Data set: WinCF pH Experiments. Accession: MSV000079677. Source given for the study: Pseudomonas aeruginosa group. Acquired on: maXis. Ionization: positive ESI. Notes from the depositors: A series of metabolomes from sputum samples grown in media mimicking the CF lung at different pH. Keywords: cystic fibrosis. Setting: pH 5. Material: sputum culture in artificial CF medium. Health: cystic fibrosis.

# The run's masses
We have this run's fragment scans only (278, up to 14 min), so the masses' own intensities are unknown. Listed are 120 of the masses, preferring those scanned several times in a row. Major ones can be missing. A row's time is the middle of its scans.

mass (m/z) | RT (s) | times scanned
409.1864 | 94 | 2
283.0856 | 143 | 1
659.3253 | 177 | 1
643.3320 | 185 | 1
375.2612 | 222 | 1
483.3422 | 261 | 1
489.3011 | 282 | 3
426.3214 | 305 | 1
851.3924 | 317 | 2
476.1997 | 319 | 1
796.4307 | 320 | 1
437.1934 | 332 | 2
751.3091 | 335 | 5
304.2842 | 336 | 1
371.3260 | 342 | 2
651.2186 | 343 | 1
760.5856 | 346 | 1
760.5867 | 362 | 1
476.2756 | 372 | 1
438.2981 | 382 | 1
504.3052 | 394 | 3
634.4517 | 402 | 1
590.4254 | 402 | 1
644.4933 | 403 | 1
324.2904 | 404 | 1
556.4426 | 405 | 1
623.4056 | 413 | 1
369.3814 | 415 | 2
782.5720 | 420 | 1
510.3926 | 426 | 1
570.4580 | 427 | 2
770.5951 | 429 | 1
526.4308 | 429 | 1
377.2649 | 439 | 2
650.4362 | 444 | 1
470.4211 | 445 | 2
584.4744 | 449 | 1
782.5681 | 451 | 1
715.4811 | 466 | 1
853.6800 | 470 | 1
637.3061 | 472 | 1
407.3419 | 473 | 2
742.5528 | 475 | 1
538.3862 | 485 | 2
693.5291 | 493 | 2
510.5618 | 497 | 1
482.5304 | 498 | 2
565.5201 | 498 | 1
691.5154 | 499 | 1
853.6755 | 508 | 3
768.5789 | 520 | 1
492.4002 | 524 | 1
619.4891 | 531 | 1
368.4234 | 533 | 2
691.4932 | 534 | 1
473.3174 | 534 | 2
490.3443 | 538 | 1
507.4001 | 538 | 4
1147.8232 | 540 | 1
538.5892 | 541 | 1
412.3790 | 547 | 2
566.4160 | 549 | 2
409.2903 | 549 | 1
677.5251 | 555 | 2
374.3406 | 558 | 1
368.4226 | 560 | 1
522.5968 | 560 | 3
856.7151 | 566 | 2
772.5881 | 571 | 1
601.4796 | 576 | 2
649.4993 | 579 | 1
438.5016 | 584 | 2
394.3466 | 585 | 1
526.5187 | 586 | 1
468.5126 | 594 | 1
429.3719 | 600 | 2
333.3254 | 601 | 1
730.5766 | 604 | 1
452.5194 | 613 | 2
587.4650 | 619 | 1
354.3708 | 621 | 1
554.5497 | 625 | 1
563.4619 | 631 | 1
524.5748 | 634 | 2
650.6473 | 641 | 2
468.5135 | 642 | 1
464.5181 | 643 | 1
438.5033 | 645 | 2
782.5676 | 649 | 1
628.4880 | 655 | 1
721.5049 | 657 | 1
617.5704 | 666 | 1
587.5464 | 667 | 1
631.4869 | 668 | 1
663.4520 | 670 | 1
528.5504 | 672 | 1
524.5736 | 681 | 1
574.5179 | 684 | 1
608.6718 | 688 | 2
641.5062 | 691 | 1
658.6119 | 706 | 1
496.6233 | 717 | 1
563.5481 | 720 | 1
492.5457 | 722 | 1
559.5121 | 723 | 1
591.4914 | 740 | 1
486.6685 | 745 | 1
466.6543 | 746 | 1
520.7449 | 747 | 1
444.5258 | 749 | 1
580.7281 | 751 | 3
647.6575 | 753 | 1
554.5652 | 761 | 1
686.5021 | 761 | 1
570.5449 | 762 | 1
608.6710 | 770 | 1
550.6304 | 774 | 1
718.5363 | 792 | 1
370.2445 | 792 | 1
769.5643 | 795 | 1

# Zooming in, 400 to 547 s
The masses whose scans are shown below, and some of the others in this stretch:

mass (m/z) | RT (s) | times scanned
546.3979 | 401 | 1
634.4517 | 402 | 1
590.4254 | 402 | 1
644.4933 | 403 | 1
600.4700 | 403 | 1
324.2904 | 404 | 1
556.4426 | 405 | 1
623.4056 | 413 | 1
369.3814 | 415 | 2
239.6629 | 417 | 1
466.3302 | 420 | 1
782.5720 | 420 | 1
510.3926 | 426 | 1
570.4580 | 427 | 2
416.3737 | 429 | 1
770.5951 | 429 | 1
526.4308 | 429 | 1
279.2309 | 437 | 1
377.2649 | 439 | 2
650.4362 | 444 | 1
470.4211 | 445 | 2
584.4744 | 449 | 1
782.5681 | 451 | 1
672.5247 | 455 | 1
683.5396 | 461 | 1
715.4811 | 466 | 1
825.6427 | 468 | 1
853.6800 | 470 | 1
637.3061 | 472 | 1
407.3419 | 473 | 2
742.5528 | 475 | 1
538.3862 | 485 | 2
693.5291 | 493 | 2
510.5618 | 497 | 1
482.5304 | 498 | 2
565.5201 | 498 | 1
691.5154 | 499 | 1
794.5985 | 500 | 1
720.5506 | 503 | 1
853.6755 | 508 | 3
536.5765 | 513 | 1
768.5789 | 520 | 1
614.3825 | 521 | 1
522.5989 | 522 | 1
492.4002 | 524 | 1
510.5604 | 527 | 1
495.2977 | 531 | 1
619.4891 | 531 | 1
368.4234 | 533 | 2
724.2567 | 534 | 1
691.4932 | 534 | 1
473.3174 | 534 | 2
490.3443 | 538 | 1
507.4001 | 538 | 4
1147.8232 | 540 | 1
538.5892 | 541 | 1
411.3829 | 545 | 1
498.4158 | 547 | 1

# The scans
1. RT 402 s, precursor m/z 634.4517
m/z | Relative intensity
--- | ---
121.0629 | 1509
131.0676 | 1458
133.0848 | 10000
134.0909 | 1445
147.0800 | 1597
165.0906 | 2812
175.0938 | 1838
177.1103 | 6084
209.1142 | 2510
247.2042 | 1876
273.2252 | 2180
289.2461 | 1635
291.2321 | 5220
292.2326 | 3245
[M+NH4]+ of C33H60O10; best candidate, uncertain: Nonoxynol-9, CCCCCCCCCc1ccc(OCCOCCOCCOCCOCCOCCOCCOCCOCCO)cc1. Much of the strong signal is not assigned to this ion.

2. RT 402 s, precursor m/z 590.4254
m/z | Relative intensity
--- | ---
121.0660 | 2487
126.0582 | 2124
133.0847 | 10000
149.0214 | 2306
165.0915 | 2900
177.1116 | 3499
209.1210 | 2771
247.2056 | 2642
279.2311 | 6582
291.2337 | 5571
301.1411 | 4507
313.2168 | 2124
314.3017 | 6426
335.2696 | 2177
Ion formula probably C31H60NO9+. A better scan would help confirm this.

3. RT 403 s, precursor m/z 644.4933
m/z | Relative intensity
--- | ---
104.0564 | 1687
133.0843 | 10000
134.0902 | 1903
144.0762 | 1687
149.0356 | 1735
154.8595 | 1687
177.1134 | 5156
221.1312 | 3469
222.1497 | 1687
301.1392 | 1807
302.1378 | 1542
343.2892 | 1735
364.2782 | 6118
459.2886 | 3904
Ion formula probably C32H70NO11+. A better scan would help confirm this. Much of the strong signal is not assigned to this ion.

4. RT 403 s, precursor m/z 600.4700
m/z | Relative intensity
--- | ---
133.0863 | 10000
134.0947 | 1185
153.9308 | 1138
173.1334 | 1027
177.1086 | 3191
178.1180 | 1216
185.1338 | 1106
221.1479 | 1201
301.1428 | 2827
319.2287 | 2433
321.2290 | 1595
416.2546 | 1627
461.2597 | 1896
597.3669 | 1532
Tentatively Polidocanol, CCCCCCCCCCCCOCCOCCOCCOCCOCCOCCOCCOCCOCCO or a related isomer (C30H62O10, [M+NH4]+).

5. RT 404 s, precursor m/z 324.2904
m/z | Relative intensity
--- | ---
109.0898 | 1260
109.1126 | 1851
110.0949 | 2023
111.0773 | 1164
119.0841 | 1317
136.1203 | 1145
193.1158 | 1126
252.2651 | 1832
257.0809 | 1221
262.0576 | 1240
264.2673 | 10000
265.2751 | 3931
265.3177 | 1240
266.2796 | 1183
Ion formula C20H38NO2+; adduct and structure open. Much of the strong signal is not assigned to this ion.

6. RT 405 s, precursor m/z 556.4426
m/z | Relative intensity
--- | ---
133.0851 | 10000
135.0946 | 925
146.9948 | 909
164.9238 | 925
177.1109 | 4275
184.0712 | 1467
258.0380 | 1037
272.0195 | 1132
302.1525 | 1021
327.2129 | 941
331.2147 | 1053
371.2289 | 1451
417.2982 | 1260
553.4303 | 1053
C28H62NO9+; most likely C28H58O9 as [M+NH4]+. No structure assigned. (p = 0.90). Class: Organooxygen compounds.
Assigned peaks:
371.2289 = C16H35O9+
177.1109 = C8H17O4+
133.0851 = C6H13O3+
Structure candidates for C28H58O9 [M+NH4]+, most likely first:
Octaethylene glycol monododecyl ether, CCCCCCCCCCCCOCCOCCOCCOCCOCCOCCOCCOCCO 0.46
CCCCCCOCCOCCOCCOCCOCCOCCOCCOCCOCCCCCC 0.12
CCCCCCCCCCCCC(O)COCCOCCOCCOCCOCCOCCOCCO 0.05
CCCCCCCOCCOCCOCCOCCOCCOCCOCCOCCOCCCCC 0.05
CCCCCCCCOCCOCCOCCOCCOCCOCCOCCOCCOCCCC 0.04
something else 0.28

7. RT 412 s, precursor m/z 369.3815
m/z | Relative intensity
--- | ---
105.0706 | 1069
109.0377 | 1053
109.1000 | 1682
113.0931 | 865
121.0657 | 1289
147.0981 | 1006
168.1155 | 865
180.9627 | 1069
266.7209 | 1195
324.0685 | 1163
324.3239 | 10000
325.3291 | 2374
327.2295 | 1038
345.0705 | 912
Ion formula probably C23H49N2O+. A better scan would help confirm this. (p = 0.76).
Assigned peaks:
324.3239 = C21H42NO+ loss of C2H7N
109.1000 = C8H13+
105.0706 = C8H9+
Structure candidates for C23H48N2O [M+H]+, most likely first:
Stearamidopropyl dimethylamine, CCCCCCCCCCCCCCCCCC(=O)NCCCN(C)C 0.22
N-[3-(dimethylamino)propyl]-16-methylheptadecanamide, CC(C)CCCCCCCCCCCCCCC(=O)NCCCN(C)C 0.09
something else 0.69

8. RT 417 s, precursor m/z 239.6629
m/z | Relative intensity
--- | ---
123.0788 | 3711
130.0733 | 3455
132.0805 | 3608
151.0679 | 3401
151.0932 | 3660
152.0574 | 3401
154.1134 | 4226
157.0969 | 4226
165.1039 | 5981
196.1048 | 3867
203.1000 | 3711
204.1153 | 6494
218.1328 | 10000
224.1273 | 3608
No confident match or formula.

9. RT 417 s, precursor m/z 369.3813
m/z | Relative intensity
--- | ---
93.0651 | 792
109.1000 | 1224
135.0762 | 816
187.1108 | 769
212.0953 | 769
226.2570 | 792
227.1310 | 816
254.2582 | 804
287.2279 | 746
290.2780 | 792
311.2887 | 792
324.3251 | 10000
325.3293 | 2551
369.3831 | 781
C23H49N2O+; most likely C23H48N2O as [M+H]+. No structure assigned. A better scan would help confirm this. (p = 0.75).
Assigned peaks:
369.3831 = C23H49N2O+ (precursor)
324.3251 = C21H42NO+ loss of C2H7N
109.1000 = C8H13+
Structure candidates for C23H48N2O [M+H]+, most likely first:
Stearamidopropyl dimethylamine, CCCCCCCCCCCCCCCCCC(=O)NCCCN(C)C 0.33
N-[3-(dimethylamino)propyl]-16-methylheptadecanamide, CC(C)CCCCCCCCCCCCCCC(=O)NCCCN(C)C 0.09
N-[1-(dimethylamino)propan-2-yl]octadecanamide, CCCCCCCCCCCCCCCCCC(=O)NC(C)CN(C)C 0.03
something else 0.55

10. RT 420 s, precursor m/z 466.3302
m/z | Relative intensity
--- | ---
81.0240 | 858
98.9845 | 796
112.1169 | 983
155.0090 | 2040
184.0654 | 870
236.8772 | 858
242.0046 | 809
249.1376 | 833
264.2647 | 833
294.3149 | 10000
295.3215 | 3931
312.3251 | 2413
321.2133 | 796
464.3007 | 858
Ion formula C23H49NO6P+; adduct and structure open. (p = 0.98). Class: Glycerophospholipids.
Assigned peaks:
312.3251 = C20H42NO+
294.3149 = C20H40N+
98.9845 = H4O4P+

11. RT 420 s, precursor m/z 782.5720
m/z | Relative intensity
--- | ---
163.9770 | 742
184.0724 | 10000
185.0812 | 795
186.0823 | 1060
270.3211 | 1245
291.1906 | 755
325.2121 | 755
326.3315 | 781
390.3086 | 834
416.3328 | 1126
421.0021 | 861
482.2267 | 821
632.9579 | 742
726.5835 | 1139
Probably PC 36:4, C44H80NO8P, as [M+H]+. (p = 0.74).
Assigned peaks:
416.3328 = C30H42N+
325.2121 = C15H34O5P+
185.0812 = C9H13O4+
184.0724 = C5H15NO4P+

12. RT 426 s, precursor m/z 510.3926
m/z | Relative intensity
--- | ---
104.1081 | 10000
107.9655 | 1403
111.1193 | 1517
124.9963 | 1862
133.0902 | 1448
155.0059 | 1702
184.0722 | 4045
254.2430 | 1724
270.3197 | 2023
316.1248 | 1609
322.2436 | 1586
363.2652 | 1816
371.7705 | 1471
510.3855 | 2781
C26H57NO6P+; most likely C26H56NO6P as [M+H]+. No structure assigned.

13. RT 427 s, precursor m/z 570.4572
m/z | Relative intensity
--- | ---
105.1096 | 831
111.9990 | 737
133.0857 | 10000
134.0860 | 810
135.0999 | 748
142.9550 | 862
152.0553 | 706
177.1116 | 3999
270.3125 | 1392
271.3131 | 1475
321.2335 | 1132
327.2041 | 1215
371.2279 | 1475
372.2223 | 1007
C29H64NO9+; most likely C29H60O9 as [M+NH4]+. No structure assigned. (p = 0.86). Class: Organooxygen compounds. A better scan would help confirm this.
Assigned peaks:
372.2223 = C15H34NO9+
371.2279 = C16H35O9+
177.1116 = C8H17O4+
152.0553 = C4H10NO5+
133.0857 = C6H13O3+
Structure candidates for C29H60O9 [M+NH4]+, most likely first:
CCCCCCCCCCCC(C)OCCOCCOCCOCCOCCOCCOCCOCCO 0.22
CCCCCCCCCCCCCOCCOCCOCCOCCOCCOCCOCCOCCO 0.15
something else 0.63

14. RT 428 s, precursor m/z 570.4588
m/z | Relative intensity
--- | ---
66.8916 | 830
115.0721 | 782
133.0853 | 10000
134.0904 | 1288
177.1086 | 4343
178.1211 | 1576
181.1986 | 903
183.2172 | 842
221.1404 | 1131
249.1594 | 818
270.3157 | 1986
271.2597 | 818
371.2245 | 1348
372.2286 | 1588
Ion formula probably C29H64NO9+. (p = 0.57).
Assigned peaks:
270.3157 = C18H40N+
221.1404 = C13H19NO2+•
133.0853 = C6H13O3+
Structure candidates for C29H60O9 [M+NH4]+, most likely first:
CCCCCCCCCCCCCOCCOCCOCCOCCOCCOCCOCCOCCO 0.13
CC(C)CCCCCCCCCCOCCOCCOCCOCCOCCOCCOCCOCCO 0.06
something else 0.81

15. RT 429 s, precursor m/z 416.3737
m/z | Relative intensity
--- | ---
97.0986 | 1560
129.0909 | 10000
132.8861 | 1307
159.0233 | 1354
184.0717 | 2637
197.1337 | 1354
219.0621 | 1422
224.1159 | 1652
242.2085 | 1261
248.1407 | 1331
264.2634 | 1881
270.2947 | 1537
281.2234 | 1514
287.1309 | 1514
Ion formula probably C24H50NO4+. Much of the strong signal is not assigned to this ion.

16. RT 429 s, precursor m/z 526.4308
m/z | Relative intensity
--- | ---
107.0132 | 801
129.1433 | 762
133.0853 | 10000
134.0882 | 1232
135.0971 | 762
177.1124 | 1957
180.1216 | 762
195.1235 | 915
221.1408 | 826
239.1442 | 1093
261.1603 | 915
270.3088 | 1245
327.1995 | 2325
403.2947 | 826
C27H60NO8+; most likely C27H56O8 as [M+NH4]+. No structure assigned. (p = 0.92). Class: Organooxygen compounds. A better scan would help confirm this.
Assigned peaks:
327.1995 = C14H31O8+
195.1235 = C8H19O5+
Structure candidates for C27H56O8 [M+NH4]+, most likely first:
CCCCCCCCCCCCCOCCOCCOCCOCCOCCOCCOCCO 0.15
CCCCCCCCCCCC(C)OCCOCCOCCOCCOCCOCCOCCO (in silico) 0.08
something else 0.77

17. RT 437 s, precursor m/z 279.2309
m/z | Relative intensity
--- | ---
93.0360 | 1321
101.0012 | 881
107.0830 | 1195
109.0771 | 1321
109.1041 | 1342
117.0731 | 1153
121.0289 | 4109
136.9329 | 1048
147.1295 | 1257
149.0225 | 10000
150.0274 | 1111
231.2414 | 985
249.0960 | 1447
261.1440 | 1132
Ion formula probably C18H31O2+. A better scan would help confirm this. Much of the strong signal is not assigned to this ion.

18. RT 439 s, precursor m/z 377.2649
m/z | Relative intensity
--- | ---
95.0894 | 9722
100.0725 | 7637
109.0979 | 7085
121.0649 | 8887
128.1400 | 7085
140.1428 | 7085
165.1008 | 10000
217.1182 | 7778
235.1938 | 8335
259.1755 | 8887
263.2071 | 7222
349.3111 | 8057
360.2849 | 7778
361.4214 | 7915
Ion formula probably C18H37N2O6+. Much of the strong signal is not assigned to this ion.

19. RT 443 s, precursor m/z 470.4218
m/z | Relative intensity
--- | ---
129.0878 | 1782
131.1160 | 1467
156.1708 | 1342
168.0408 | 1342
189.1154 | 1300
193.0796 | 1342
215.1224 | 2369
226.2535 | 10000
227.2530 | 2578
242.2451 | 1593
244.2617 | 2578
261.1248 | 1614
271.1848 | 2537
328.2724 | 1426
Ion formula probably C28H56NO4+. A better scan would help confirm this. Much of the strong signal is not assigned to this ion.

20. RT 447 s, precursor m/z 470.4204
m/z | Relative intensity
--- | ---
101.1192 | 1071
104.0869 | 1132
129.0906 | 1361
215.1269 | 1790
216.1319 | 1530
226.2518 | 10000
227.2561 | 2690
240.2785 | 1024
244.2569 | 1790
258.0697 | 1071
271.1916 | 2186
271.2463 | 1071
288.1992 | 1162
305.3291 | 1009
Ion formula probably C28H56NO4+. (p = 0.81).
Assigned peaks:
271.1916 = C15H27O4+
226.2518 = C15H32N+
215.1269 = C11H19O4+
129.0906 = C7H13O2+

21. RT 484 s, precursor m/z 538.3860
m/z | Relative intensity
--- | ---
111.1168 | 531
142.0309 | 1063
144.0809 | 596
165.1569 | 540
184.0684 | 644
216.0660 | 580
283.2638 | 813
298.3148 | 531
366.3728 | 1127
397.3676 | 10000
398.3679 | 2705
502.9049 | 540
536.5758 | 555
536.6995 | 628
Ion formula C27H57NO7P+; adduct and structure open. (p = 0.93). Class: Glycerophospholipids.
Assigned peaks:
397.3676 = C25H49O3+
366.3728 = C24H48NO+
283.2638 = C18H35O2+
144.0809 = C10H10N+
111.1168 = C8H15+

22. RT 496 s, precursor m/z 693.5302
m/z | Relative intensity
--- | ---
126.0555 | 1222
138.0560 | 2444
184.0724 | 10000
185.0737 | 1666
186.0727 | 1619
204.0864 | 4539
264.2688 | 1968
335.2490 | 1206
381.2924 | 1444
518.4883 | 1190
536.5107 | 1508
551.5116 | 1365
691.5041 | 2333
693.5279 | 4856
Fragments with one fitting formula: 126.0555 C6H8NO2+.

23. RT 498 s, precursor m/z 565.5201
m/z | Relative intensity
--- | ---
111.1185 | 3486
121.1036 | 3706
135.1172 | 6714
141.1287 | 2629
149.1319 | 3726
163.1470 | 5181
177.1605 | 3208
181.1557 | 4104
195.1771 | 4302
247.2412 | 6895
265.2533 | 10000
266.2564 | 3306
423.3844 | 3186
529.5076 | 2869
Ion formula C36H69O4+; adduct and structure open.

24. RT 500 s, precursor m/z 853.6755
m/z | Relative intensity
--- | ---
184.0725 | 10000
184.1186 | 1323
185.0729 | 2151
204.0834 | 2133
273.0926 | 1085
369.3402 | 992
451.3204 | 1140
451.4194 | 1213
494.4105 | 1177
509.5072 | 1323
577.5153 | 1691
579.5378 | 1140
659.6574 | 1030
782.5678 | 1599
Ion formula probably C49H94N2O7P+.
Assigned peaks:
509.5072 = C37H65+
184.0725 = C5H15NO4P+

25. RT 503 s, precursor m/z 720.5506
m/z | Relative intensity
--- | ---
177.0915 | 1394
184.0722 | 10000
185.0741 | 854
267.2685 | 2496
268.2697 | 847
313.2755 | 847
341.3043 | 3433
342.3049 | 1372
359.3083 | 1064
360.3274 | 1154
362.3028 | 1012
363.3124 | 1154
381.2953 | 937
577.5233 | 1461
phosphatidylcholine; PC 31:0; C39H78NO8P; [M+H]+.
Assigned peaks:
360.3274 = C24H42NO+
341.3043 = C21H41O3+
267.2685 = C18H35O+
184.0722 = C5H15NO4P+
177.0915 = C11H13O2+

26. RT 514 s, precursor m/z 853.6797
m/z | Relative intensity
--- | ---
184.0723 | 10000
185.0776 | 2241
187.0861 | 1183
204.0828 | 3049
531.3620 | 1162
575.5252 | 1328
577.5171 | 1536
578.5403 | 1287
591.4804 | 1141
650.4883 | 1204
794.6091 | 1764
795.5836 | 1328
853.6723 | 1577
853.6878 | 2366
Ion formula probably C49H94N2O7P+.
Assigned peaks:
853.6878 = C49H94N2O7P+ (precursor)
853.6723 = C49H94N2O7P+ (precursor)
794.6091 = C46H85NO7P+ loss of C3H9N
650.4883 = C38H69NO5P+
591.4804 = C36H66NO3P+•
187.0861 = C11H11N2O+
184.0723 = C5H15NO4P+

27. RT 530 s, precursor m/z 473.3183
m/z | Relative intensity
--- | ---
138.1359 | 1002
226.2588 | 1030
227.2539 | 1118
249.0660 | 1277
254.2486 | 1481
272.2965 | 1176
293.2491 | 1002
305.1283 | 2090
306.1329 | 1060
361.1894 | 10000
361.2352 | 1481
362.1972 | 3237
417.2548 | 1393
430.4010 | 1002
Ion formula C29H46O3P+; adduct and structure open. A better scan would help confirm this.

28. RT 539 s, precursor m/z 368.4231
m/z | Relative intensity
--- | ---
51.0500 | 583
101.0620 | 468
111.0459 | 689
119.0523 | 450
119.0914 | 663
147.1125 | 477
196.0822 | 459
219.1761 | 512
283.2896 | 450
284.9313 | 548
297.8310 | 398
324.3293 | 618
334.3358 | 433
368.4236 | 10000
Ion formula probably C25H54N+. A better scan would help confirm this.

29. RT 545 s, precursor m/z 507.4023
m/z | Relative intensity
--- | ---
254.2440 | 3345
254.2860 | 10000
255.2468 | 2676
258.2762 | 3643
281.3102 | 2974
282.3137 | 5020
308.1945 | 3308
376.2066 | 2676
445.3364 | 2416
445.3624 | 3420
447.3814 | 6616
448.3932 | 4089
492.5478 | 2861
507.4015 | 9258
Mass differences fit C2H4O2 to 447.3814.

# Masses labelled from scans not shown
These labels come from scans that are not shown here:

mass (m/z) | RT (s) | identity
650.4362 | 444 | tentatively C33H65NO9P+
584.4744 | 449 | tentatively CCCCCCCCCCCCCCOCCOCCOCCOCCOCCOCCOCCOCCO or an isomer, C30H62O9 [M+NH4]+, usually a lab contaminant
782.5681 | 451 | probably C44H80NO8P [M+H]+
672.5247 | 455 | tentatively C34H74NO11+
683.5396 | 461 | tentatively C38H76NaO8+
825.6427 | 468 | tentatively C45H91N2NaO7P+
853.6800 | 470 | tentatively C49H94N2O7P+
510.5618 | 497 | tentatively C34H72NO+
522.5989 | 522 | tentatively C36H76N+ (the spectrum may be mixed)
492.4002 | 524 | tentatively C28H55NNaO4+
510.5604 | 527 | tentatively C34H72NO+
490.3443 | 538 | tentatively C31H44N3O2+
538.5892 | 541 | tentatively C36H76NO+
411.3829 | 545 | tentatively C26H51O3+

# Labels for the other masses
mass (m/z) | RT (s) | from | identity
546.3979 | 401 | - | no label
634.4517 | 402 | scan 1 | tentatively Nonoxynol-9, C33H60O10 [M+NH4]+ (the spectrum may be mixed), usually a lab contaminant
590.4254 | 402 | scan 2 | tentatively C31H60NO9+
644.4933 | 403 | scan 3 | tentatively C32H70NO11+ (the spectrum may be mixed)
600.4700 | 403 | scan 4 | tentatively Polidocanol or an isomer, C30H62O10 [M+NH4]+, usually a lab contaminant
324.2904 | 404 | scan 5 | probably C20H38NO2+ (the spectrum may be mixed)
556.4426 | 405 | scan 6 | probably C28H58O9 [M+NH4]+
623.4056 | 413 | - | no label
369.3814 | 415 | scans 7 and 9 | probably C23H48N2O [M+H]+
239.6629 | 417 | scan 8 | no label
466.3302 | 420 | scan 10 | C23H49NO6P+
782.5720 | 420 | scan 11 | likely PC 36:4, C44H80NO8P [M+H]+
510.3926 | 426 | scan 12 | probably C26H56NO6P [M+H]+
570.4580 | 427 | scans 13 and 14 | probably C29H60O9 [M+NH4]+
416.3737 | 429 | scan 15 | tentatively C24H50NO4+ (the spectrum may be mixed)
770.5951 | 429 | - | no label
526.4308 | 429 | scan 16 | probably C27H56O8 [M+NH4]+
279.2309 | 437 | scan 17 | tentatively C18H31O2+ (the spectrum may be mixed)
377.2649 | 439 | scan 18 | tentatively C18H37N2O6+ (the spectrum may be mixed)
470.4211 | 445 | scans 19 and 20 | tentatively C28H56NO4+ (the spectrum may be mixed)
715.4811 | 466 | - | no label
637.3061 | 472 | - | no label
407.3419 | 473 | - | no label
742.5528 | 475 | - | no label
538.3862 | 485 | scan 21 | C27H57NO7P+
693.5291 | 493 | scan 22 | no label
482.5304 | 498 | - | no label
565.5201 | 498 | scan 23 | probably C36H69O4+
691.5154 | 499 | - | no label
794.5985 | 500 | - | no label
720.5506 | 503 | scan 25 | PC 31:0, C39H78NO8P [M+H]+
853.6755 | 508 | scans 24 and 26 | tentatively C49H94N2O7P+
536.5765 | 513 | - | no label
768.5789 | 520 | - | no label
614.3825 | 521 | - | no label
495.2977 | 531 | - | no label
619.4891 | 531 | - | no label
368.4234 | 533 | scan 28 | tentatively C25H54N+
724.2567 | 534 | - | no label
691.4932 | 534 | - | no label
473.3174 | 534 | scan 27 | probably C29H46O3P+
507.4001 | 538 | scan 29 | no label
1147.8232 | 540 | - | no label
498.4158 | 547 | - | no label